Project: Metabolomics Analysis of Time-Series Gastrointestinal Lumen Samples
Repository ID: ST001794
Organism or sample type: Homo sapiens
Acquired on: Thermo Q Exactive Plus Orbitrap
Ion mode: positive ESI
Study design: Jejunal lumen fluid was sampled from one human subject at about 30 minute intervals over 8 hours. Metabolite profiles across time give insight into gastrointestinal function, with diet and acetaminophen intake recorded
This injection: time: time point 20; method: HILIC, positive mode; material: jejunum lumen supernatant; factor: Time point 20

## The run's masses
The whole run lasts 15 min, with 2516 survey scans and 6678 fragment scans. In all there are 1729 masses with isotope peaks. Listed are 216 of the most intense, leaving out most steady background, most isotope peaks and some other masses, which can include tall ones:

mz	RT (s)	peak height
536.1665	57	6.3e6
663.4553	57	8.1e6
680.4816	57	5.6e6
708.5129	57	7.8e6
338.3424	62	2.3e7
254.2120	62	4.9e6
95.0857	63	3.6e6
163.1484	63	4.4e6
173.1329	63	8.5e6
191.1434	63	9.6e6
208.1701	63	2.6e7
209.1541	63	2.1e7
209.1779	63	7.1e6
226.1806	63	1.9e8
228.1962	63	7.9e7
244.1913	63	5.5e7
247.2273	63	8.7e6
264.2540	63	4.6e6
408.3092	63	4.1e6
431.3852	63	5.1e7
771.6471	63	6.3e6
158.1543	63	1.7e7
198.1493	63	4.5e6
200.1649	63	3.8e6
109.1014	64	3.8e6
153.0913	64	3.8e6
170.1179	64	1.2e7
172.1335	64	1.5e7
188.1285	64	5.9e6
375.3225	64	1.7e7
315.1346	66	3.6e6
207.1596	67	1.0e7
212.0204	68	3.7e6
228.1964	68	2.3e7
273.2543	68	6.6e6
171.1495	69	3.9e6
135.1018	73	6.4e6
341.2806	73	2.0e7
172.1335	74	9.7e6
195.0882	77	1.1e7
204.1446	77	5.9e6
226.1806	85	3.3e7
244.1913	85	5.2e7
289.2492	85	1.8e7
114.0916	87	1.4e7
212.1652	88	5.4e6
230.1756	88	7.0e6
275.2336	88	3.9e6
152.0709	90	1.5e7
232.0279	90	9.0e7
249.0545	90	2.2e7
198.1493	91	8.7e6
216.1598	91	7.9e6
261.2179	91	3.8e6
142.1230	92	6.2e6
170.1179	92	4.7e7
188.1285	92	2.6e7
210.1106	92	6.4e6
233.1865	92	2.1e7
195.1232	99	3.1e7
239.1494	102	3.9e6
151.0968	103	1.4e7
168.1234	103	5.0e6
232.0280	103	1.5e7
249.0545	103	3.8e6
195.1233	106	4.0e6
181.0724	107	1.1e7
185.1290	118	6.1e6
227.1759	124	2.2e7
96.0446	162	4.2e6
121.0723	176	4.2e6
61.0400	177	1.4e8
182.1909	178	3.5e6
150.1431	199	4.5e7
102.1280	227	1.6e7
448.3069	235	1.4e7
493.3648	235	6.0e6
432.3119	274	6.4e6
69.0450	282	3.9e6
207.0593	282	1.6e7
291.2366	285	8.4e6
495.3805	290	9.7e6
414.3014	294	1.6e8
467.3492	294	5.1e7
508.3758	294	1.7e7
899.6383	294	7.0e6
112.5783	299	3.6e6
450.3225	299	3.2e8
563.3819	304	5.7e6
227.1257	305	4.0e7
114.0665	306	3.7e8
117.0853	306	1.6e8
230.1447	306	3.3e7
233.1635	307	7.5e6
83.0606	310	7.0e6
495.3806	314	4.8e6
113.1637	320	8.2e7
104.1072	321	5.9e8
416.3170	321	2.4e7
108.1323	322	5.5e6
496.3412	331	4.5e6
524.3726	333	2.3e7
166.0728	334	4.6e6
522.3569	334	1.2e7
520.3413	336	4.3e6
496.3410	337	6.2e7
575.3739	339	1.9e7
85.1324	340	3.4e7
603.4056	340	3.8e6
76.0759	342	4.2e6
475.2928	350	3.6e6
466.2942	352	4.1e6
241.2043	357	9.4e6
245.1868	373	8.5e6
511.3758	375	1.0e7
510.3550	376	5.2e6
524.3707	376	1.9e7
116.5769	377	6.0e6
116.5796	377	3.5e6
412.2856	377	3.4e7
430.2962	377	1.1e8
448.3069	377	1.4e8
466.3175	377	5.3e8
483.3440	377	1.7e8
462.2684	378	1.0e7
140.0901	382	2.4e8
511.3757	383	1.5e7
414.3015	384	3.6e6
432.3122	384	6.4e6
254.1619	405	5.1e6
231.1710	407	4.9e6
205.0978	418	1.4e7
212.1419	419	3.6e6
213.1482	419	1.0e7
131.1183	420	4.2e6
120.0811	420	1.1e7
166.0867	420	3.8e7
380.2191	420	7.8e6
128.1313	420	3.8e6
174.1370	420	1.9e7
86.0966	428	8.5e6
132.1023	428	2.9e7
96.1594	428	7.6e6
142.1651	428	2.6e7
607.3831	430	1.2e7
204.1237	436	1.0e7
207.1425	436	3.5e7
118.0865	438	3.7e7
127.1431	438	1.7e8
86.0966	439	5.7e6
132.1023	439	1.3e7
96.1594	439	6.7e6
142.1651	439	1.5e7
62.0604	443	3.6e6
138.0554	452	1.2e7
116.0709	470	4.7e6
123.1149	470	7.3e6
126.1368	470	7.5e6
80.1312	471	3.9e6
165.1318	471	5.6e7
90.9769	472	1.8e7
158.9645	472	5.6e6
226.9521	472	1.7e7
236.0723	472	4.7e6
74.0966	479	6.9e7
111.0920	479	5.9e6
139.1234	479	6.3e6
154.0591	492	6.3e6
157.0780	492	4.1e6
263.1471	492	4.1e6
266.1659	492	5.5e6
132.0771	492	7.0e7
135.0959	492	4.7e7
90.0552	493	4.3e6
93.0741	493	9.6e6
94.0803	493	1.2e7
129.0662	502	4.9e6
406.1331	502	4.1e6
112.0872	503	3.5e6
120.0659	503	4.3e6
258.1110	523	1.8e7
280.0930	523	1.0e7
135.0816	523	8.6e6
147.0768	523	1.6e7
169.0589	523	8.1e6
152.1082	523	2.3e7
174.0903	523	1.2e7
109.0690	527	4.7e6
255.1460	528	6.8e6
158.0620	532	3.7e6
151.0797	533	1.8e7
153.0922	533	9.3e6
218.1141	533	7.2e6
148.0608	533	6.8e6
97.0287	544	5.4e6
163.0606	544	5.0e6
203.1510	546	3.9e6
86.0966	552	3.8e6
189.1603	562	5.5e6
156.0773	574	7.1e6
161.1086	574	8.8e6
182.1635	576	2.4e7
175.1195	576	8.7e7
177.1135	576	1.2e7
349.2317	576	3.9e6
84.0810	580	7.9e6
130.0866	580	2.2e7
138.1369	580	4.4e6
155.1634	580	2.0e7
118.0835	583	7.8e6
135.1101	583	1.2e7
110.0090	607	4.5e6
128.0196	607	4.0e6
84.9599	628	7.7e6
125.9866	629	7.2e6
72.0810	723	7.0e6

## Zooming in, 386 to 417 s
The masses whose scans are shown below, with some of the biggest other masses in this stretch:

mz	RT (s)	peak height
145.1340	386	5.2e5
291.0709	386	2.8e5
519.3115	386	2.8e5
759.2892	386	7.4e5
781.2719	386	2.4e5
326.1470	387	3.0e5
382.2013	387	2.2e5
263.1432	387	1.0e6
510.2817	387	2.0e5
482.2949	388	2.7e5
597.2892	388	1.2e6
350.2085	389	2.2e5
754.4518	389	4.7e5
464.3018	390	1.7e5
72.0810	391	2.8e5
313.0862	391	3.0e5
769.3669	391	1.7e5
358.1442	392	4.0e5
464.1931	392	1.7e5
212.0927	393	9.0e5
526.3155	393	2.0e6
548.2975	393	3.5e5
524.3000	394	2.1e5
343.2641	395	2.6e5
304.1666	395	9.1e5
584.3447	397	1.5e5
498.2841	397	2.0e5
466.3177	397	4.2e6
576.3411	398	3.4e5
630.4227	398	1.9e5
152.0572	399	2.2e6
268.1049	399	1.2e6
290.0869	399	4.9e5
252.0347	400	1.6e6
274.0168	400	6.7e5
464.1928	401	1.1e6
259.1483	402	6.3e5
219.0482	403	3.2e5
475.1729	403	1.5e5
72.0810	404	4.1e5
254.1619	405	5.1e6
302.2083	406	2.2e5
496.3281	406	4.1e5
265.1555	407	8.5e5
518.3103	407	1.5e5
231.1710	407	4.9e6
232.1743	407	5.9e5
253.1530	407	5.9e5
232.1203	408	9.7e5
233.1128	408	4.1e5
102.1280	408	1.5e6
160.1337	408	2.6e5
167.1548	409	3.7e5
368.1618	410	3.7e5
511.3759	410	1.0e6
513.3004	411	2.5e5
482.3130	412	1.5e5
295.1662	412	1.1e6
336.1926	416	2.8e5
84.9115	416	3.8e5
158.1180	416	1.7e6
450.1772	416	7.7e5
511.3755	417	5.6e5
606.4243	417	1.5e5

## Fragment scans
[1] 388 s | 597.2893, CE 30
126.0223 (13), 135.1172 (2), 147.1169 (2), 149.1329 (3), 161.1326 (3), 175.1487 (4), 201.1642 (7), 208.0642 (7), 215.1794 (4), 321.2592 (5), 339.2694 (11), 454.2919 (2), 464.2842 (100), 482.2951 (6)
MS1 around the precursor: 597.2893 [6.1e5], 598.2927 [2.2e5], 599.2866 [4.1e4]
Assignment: Ion formula C26H49N2O9S2+; adduct and structure open.

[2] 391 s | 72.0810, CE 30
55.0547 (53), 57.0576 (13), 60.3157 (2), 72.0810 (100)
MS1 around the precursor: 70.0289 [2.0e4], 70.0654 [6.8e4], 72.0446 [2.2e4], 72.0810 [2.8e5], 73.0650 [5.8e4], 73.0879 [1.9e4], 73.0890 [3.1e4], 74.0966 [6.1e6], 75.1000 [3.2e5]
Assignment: Ion formula C4H10N+; adduct and structure open. (p = 1.00).
Peaks:
- m/z 55.0547 C4H7+
- m/z 72.0810 C4H10N+ precursor

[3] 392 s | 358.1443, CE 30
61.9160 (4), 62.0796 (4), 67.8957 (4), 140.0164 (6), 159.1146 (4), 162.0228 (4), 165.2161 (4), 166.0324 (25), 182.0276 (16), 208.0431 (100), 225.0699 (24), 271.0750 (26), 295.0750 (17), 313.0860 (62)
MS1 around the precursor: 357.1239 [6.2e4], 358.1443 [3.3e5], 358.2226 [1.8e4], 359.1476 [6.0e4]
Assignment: Best ion formula, uncertain: C15H24N3O5S+. (p = 0.70).
Structure candidates for C15H20N2O5S [M+NH4]+, most likely first:
- 0.11 CCOC(=O)C(CSc1cc(NC(C)=O)ccc1O)NC(C)=O (in silico)
- 0.89 not listed
Peaks:
- m/z 140.0164 C6H6NOS+
- m/z 162.0228 C5H8NO3S+
- m/z 166.0324 C8H8NOS+
- m/z 182.0276 C8H8NO2S+
- m/z 208.0431 C10H10NO2S+
- m/z 225.0699 C10H13N2O2S+
- m/z 271.0750 C11H15N2O4S+
- m/z 295.0750 C13H15N2O4S+
- m/z 313.0860 C13H17N2O5S+

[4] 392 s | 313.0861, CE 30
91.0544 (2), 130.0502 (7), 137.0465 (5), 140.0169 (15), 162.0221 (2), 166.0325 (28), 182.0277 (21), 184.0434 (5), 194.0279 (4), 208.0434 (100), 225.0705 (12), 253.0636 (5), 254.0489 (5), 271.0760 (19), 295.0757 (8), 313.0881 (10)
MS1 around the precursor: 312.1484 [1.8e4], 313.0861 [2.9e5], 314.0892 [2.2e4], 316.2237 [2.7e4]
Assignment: Elutes with scan 3, whose fragments include this mass, so it may be a piece formed before the scan. Without that clue: [M+H]+ of C13H16N2O5S, probably Acetaminophen mercapturate, CC(=O)Nc1ccc(O)c(SCC(NC(C)=O)C(=O)O)c1. (p = 0.75).
Structure candidates for C13H16N2O5S [M+H]+, most likely first:
- 0.75 Acetaminophen mercapturate, CC(=O)Nc1ccc(O)c(SCC(NC(C)=O)C(=O)O)c1
- 0.25 not listed
Peaks:
- m/z 130.0502 C5H8NO3+ (piece *CC(NC(C)=O)C(=O)O)
- m/z 140.0169 C6H6NOS+
- m/z 166.0325 C8H8NOS+
- m/z 182.0277 C8H8NO2S+ (piece *Sc1cc(NC(C)=O)ccc1O)
- m/z 184.0434 C8H10NO2S+ (piece *Sc1cc(NC(C)=O)ccc1O)
- m/z 194.0279 C9H8NO2S+
- m/z 208.0434 C10H10NO2S+
- m/z 225.0705 C10H13N2O2S+
- m/z 254.0489 C11H12NO4S+
- m/z 271.0760 C11H15N2O4S+
- m/z 295.0757 C13H15N2O4S+
- m/z 313.0881 C13H17N2O5S+ precursor

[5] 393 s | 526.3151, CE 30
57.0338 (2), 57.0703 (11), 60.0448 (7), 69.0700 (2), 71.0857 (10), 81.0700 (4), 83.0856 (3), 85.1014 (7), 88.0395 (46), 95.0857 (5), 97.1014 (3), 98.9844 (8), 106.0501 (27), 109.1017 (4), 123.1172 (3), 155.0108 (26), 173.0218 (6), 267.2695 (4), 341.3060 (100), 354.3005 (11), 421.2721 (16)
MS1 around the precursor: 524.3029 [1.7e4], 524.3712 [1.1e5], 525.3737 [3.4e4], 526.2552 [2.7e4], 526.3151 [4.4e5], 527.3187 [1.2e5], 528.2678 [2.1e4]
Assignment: C24H48NO9P, [M+H]+: LPS 18:0 or an isomer (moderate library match). Branching and the place of the chain on the backbone are not determined.
Peaks:
- m/z 95.0857 C7H11+
- m/z 97.1014 C7H13+
- m/z 98.9844 H4O4P+
- m/z 106.0501 C3H8NO3+
- m/z 109.1017 C8H13+
- m/z 123.1172 C9H15+
- m/z 155.0108 C3H8O5P+
- m/z 173.0218 C3H10O6P+
- m/z 267.2695 C18H35O+
- m/z 341.3060 C21H41O3+
- m/z 354.3005 C21H40NO3+
- m/z 421.2721 C21H42O6P+

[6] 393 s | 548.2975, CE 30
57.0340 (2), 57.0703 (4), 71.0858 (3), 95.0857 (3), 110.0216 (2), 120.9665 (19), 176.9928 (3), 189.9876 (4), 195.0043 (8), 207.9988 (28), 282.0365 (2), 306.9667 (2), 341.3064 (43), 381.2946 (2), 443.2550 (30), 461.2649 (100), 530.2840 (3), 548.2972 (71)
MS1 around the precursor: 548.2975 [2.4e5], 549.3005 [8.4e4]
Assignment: Comes out with scan 5, and together they fit one molecule, C24H48NO9P, as [M+H]+ there and [M+Na]+ here. Tentatively the lipid LPS 18:0 (C24H48NO9P, [M+Na]+). (p = 0.59).
Peaks:
- m/z 195.0043 C3H9NaO6P+
- m/z 207.9988 C3H8NNaO6P+
- m/z 341.3064 C21H41O3+
- m/z 443.2550 C21H41NaO6P+
- m/z 461.2649 C21H43NaO7P+
- m/z 548.2972 C24H48NNaO9P+ precursor

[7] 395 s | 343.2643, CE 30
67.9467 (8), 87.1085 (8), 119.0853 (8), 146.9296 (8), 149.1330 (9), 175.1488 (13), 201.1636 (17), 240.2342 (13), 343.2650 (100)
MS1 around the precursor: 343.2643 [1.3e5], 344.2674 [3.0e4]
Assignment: Best ion formula, uncertain: C23H35O2+. (p = 0.71).
Peaks:
- m/z 119.0853 C9H11+
- m/z 149.1330 C11H17+
- m/z 175.1488 C13H19+
- m/z 201.1636 C15H21+
- m/z 343.2650 C23H35O2+ precursor

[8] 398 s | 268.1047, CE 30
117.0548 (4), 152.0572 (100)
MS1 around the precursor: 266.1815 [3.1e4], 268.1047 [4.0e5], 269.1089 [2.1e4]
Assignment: [M+H]+ of C10H13N5O4, probably 2'-Deoxyguanosine, N=c1nc(O)c2ncn(C3CC(O)C(CO)O3)c2[nH]1. (p = 0.81).
Structure candidates for C10H13N5O4 [M+H]+, most likely first:
- 0.81 2'-Deoxyguanosine, N=c1nc(O)c2ncn(C3CC(O)C(CO)O3)c2[nH]1
- 0.05 Nc1nc(=O)[nH]c2c1ncn2C1CC(O)C(CO)O1
- 0.14 not listed
Peaks:
- m/z 152.0572 C5H6N5O+ (piece *n1cnc2c(O)nc(=N)[nH]c21)

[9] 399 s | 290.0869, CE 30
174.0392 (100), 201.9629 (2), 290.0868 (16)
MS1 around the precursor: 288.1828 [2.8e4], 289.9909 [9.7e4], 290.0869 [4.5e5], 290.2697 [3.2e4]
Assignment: Elutes with scan 8, and together they fit one molecule, C10H13N5O4, as [M+H]+ there and [M+Na]+ here. So this ion is probably C10H13N5NaO4+.
Structure candidates for C10H13N5O4 [M+Na]+, most likely first:
- 0.42 2'-Deoxyguanosine, N=c1nc(O)c2ncn(C3CC(O)C(CO)O3)c2[nH]1
- 0.04 Nc1nc(=O)c2ncn(C3OC(CO)CC3O)c2[nH]1
- 0.54 not listed
Peaks:
- m/z 174.0392 C5H5N5NaO+
- m/z 290.0868 C10H13N5NaO4+ precursor

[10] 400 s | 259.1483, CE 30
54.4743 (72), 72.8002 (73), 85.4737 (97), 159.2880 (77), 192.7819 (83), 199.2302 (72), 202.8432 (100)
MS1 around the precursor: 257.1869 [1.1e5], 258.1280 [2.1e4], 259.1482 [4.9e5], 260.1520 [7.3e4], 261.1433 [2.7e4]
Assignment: Ion formula C12H23N2O2S+; adduct and structure open. This scan alone may not settle the call. Some main peaks are unassigned, so the spectrum may be mixed.

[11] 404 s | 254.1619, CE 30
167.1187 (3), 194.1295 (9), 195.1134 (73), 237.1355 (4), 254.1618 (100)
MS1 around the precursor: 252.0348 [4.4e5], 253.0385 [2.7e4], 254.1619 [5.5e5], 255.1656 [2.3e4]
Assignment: [M+H]+ of C11H19N5O2; a weak lead is Verpacamide A, NC(N)=NCCCC1NC(=O)C2CCCN2C1=O or something close to it. (p = 0.60).
Peaks:
- m/z 167.1187 C9H15N2O+
- m/z 194.1295 C10H16N3O+
- m/z 195.1134 C10H15N2O2+
- m/z 237.1355 C11H17N4O2+
- m/z 254.1618 C11H20N5O2+ precursor

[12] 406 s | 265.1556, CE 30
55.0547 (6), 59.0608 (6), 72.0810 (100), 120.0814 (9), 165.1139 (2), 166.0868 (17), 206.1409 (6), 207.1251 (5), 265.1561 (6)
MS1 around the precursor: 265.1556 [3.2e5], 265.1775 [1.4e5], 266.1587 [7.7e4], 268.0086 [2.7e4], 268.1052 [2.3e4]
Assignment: [M+H]+ of C14H20N2O3; probably Valylphenylalanine, CC(C)C(N)C(=O)NC(Cc1ccccc1)C(=O)O or a near isomer. (p = 0.76).
Peaks:
- m/z 55.0547 C4H7+
- m/z 59.0608 C2H7N2+
- m/z 72.0810 C4H10N+
- m/z 120.0814 C8H10N+
- m/z 166.0868 C9H12NO2+
- m/z 265.1561 C14H21N2O3+ precursor

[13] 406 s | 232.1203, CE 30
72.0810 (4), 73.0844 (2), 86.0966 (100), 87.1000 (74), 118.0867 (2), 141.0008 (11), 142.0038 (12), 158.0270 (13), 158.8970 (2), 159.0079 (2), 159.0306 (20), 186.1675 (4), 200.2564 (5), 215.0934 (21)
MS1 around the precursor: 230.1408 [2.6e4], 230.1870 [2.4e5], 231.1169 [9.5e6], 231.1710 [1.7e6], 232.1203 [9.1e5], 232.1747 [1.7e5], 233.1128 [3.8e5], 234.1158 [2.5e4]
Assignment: Losses from the precursor: NH3 to 215.0934. Low-mass fragments fit 86.0966 C5H12N+. Possible markers: 86.0966 (leucine or isoleucine immonium).

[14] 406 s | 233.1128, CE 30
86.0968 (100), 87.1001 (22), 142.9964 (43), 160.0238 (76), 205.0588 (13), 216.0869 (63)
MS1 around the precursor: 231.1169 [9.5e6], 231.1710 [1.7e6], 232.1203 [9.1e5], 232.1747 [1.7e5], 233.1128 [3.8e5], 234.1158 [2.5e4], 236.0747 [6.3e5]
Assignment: Losses from the precursor: NH3 to 216.0869. Low-mass fragments fit 86.0968 C5H12N+. Possible markers: 86.0968 (leucine or isoleucine immonium).

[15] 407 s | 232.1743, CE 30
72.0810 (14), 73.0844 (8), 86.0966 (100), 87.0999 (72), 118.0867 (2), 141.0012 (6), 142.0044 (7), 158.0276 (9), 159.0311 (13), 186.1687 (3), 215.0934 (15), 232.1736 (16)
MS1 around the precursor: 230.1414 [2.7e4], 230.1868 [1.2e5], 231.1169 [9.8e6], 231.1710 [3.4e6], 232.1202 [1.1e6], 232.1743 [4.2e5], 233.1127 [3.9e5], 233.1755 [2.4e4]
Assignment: Low-mass fragments fit 86.0966 C5H12N+, 72.0810 C4H10N+. Possible markers: 86.0966 (leucine or isoleucine immonium). The spectrum may be mixed.

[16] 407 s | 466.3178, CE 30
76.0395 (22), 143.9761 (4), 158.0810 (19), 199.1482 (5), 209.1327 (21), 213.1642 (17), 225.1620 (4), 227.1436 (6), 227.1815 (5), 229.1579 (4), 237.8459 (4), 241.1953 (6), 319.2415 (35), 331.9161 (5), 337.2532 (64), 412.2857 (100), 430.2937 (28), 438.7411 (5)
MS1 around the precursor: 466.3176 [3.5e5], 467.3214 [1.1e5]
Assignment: [M+H]+, C26H43NO6, CC(CCC(=O)NCC(=O)O)C1CCC2C3C(O)CC4CC(O)CCC4(C)C3CC(O)C12C, glycocholic acid [level 2].
Peaks:
- m/z 76.0395 C2H6NO2+
- m/z 158.0810 C7H12NO3+ (piece *C(C)CCC(=O)NCC(=O)O)
- m/z 199.1482 C15H19+
- m/z 209.1327 C16H17+
- m/z 213.1642 C16H21+
- m/z 227.1436 C16H19O+
- m/z 241.1953 C18H25+
- m/z 337.2532 C24H33O+
- m/z 412.2857 C26H38NO3+

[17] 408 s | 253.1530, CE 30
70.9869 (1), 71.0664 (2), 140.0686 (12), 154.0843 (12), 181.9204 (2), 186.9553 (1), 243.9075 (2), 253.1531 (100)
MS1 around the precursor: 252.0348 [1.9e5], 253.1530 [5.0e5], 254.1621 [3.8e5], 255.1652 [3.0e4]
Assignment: Best ion formula, uncertain: C11H22N2NaO3+. (p = 0.69).
Structure candidates for C11H22N2O3 [M+Na]+, most likely first:
- 0.17 Leucylvaline, CC(C)CC(N)C(=O)NC(C(=O)O)C(C)C
- 0.04 2-[[2-(butan-2-ylamino)acetyl]amino]pentanoic acid, CCCC(NC(=O)CNC(C)CC)C(=O)O
- 0.04 CC(C)NCCC(=O)NC(C(=O)O)C(C)C
- 0.75 not listed
Peaks:
- m/z 140.0686 C5H11NNaO2+
- m/z 154.0843 C6H13NNaO2+
- m/z 253.1531 C11H22N2NaO3+ precursor

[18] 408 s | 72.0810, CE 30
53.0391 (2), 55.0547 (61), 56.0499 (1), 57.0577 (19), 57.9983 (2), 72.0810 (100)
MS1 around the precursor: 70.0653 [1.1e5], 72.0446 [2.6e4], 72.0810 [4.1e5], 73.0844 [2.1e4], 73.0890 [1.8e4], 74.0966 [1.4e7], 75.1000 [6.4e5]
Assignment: Ion formula C4H10N+; adduct and structure open. (p = 1.00).
Peaks:
- m/z 55.0547 C4H7+
- m/z 72.0810 C4H10N+ precursor

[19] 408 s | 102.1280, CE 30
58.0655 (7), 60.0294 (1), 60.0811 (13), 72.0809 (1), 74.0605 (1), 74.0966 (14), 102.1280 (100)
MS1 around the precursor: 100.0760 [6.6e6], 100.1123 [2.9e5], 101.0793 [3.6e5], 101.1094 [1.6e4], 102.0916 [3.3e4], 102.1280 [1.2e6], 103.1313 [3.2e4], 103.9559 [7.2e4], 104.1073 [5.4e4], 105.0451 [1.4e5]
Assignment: Ion formula C6H16N+; adduct and structure open. (p = 1.00).
Peaks:
- m/z 58.0655 C3H8N+
- m/z 60.0811 C3H10N+
- m/z 72.0809 C4H10N+
- m/z 74.0966 C4H12N+
- m/z 102.1280 C6H16N+ precursor

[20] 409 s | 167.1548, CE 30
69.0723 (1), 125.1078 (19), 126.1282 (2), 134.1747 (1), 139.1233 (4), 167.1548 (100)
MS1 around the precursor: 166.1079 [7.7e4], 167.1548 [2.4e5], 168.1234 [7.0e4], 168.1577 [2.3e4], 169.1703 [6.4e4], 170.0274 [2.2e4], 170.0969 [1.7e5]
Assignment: Ion formula C10H19N2+; adduct and structure open. (p = 1.00).
Peaks:
- m/z 125.1078 C7H13N2+
- m/z 126.1282 C8H16N+
- m/z 139.1233 C8H15N2+
- m/z 167.1548 C10H19N2+ precursor

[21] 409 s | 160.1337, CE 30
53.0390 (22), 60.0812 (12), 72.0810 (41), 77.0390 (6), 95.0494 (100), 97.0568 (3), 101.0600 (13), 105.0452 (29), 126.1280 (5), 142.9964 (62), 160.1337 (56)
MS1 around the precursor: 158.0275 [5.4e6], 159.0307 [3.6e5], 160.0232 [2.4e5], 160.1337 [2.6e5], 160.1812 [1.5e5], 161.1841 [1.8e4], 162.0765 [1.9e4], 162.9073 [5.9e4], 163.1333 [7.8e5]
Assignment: Ion formula C8H18NO2+; adduct and structure open. Some main peaks are unassigned, so the spectrum may be mixed. The spectrum may be mixed.

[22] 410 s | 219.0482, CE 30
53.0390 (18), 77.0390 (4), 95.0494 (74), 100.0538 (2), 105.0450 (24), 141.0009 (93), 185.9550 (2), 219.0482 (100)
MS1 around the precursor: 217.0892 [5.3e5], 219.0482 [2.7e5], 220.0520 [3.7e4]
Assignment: Ion C12H11O2S+, likely [M+H]+ of C12H10O2S; structure open. (p = 1.00).
Structure candidates for C12H10O2S [M+H]+, most likely first:
- 0.45 Diphenylsulfone, O=S(=O)(c1ccccc1)c1ccccc1
- 0.55 not listed
Peaks:
- m/z 53.0390 C4H5+
- m/z 77.0390 C6H5+
- m/z 95.0494 C6H7O+
- m/z 141.0009 C6H5O2S+
- m/z 219.0482 C12H11O2S+ precursor

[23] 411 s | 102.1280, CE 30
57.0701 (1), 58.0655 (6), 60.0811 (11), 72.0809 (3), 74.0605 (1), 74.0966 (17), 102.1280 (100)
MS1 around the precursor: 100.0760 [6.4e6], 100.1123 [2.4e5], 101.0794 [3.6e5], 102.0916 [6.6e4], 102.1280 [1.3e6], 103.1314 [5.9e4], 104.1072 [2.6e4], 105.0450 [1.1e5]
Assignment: Ion formula C6H16N+; adduct and structure open. (p = 1.00).
Peaks:
- m/z 57.0701 C4H9+
- m/z 58.0655 C3H8N+
- m/z 60.0811 C3H10N+
- m/z 72.0809 C4H10N+
- m/z 74.0966 C4H12N+
- m/z 102.1280 C6H16N+ precursor

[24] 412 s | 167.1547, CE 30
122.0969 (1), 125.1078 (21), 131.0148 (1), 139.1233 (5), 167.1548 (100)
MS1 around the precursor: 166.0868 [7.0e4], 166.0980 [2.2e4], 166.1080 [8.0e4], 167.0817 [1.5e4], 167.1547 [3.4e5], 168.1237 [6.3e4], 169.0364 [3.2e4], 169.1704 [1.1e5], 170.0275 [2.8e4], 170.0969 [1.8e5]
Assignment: Ion formula C10H19N2+; adduct and structure open. (p = 0.99).
Peaks:
- m/z 122.0969 C8H12N+
- m/z 125.1078 C7H13N2+
- m/z 139.1233 C8H15N2+
- m/z 167.1548 C10H19N2+ precursor

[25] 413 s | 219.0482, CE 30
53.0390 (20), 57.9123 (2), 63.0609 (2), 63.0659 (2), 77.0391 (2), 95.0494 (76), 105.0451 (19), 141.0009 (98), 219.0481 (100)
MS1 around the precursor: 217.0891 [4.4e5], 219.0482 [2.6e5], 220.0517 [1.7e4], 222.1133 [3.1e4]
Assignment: Ion C12H11O2S+, likely [M+H]+ of C12H10O2S; structure open. (p = 1.00).
Structure candidates for C12H10O2S [M+H]+, most likely first:
- 0.45 Diphenylsulfone, O=S(=O)(c1ccccc1)c1ccccc1
- 0.55 not listed
Peaks:
- m/z 53.0390 C4H5+
- m/z 95.0494 C6H7O+
- m/z 141.0009 C6H5O2S+
- m/z 219.0481 C12H11O2S+ precursor

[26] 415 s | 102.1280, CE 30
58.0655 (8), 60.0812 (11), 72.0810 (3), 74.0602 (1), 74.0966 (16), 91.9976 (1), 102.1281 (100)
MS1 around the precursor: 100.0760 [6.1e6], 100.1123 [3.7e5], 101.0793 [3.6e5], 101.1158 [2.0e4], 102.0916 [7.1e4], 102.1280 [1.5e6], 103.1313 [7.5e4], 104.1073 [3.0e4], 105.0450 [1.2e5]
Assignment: Ion formula C6H16N+; adduct and structure open. (p = 1.00).
Peaks:
- m/z 58.0655 C3H8N+
- m/z 60.0812 C3H10N+
- m/z 72.0810 C4H10N+
- m/z 74.0966 C4H12N+
- m/z 102.1281 C6H16N+ precursor

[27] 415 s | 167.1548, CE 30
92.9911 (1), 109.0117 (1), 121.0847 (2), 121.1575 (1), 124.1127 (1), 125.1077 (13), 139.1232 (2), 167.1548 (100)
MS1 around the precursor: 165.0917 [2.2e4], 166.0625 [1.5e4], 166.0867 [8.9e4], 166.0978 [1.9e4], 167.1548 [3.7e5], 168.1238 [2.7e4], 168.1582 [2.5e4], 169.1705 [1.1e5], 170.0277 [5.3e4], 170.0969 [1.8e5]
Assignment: Ion formula C10H19N2+; adduct and structure open. (p = 0.99).
Peaks:
- m/z 124.1127 C8H14N+
- m/z 125.1077 C7H13N2+
- m/z 139.1232 C8H15N2+
- m/z 167.1548 C10H19N2+ precursor

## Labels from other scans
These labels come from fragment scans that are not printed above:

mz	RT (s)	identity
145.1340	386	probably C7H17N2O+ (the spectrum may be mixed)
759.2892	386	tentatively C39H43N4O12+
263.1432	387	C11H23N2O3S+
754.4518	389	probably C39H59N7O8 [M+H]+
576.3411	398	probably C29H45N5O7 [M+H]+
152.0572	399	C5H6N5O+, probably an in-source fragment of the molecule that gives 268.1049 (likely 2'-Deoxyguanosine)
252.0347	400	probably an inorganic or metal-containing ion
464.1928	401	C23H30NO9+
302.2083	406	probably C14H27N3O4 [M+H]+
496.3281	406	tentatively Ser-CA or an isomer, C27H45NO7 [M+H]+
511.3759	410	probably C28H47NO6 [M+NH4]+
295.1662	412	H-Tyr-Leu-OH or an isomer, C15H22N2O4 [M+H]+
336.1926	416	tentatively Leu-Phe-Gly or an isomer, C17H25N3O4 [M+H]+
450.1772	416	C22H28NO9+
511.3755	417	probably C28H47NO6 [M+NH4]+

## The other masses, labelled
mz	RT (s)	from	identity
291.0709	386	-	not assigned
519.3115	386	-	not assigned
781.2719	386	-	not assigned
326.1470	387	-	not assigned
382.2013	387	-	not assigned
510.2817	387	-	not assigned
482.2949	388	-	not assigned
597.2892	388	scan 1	probably C26H49N2O9S2+
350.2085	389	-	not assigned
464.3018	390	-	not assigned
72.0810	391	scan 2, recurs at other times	C4H10N+ (perhaps background, or a peak's tail)
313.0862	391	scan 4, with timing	likely Acetaminophen mercapturate, C13H16N2O5S [M+H]+, though it may just be an in-source fragment of the molecule that gives 358.1442 (tentatively C15H24N3O5S+)
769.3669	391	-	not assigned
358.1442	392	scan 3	tentatively C15H24N3O5S+
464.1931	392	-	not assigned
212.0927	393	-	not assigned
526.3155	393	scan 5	tentatively LPS 18:0 or an isomer, C24H48NO9P [M+H]+
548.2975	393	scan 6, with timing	probably [M+Na]+ of the molecule that gives 526.3155 (tentatively LPS 18:0 or an isomer)
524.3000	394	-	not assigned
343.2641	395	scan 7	tentatively C23H35O2+
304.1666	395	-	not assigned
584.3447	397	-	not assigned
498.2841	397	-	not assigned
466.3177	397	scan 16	putatively glycocholic acid, C26H43NO6 [M+H]+
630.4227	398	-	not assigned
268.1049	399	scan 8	likely 2'-Deoxyguanosine, C10H13N5O4 [M+H]+
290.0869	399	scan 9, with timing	probably [M+Na]+ of the molecule that gives 268.1049 (likely 2'-Deoxyguanosine)
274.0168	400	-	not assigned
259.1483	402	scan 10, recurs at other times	probably C12H23N2O2S+ (the spectrum may be mixed) (perhaps background, or a peak's tail)
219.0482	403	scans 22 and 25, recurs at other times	probably C12H10O2S [M+H]+ (perhaps background, or a peak's tail)
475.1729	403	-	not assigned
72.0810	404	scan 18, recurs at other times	C4H10N+ (perhaps background, or a peak's tail)
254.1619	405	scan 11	tentatively Verpacamide A or an isomer, C11H19N5O2 [M+H]+
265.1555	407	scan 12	likely Valylphenylalanine or an isomer, C14H20N2O3 [M+H]+
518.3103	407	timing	probably [M+Na]+ of the molecule that gives 496.3281 (tentatively Ser-CA or an isomer)
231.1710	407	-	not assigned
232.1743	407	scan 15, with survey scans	probably an isotope peak of 231.1710
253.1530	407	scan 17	tentatively C11H22N2NaO3+
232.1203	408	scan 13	not assigned
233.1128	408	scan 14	not assigned
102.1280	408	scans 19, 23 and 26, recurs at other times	C6H16N+ (perhaps background, or a peak's tail)
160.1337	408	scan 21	probably C8H18NO2+ (the spectrum may be mixed)
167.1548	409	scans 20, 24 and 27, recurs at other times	C10H19N2+ (perhaps background, or a peak's tail)
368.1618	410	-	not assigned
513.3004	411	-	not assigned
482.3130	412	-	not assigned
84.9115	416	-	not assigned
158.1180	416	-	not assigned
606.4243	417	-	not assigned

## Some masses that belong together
- At 393 s, 2 masses probably come from one molecule, tentatively LPS 18:0 or an isomer (C24H48NO9P): 526.3155 [M+H]+ and 548.2975 [M+Na]+.
- At 399 s, 3 masses probably come from one molecule, likely 2'-Deoxyguanosine (C10H13N5O4): 268.1049 [M+H]+, 290.0869 [M+Na]+ and 152.0572 fragment.
- At 406 s, 2 masses probably come from one molecule, tentatively Ser-CA or an isomer (C27H45NO7): 496.3281 [M+H]+ and 518.3103 [M+Na]+.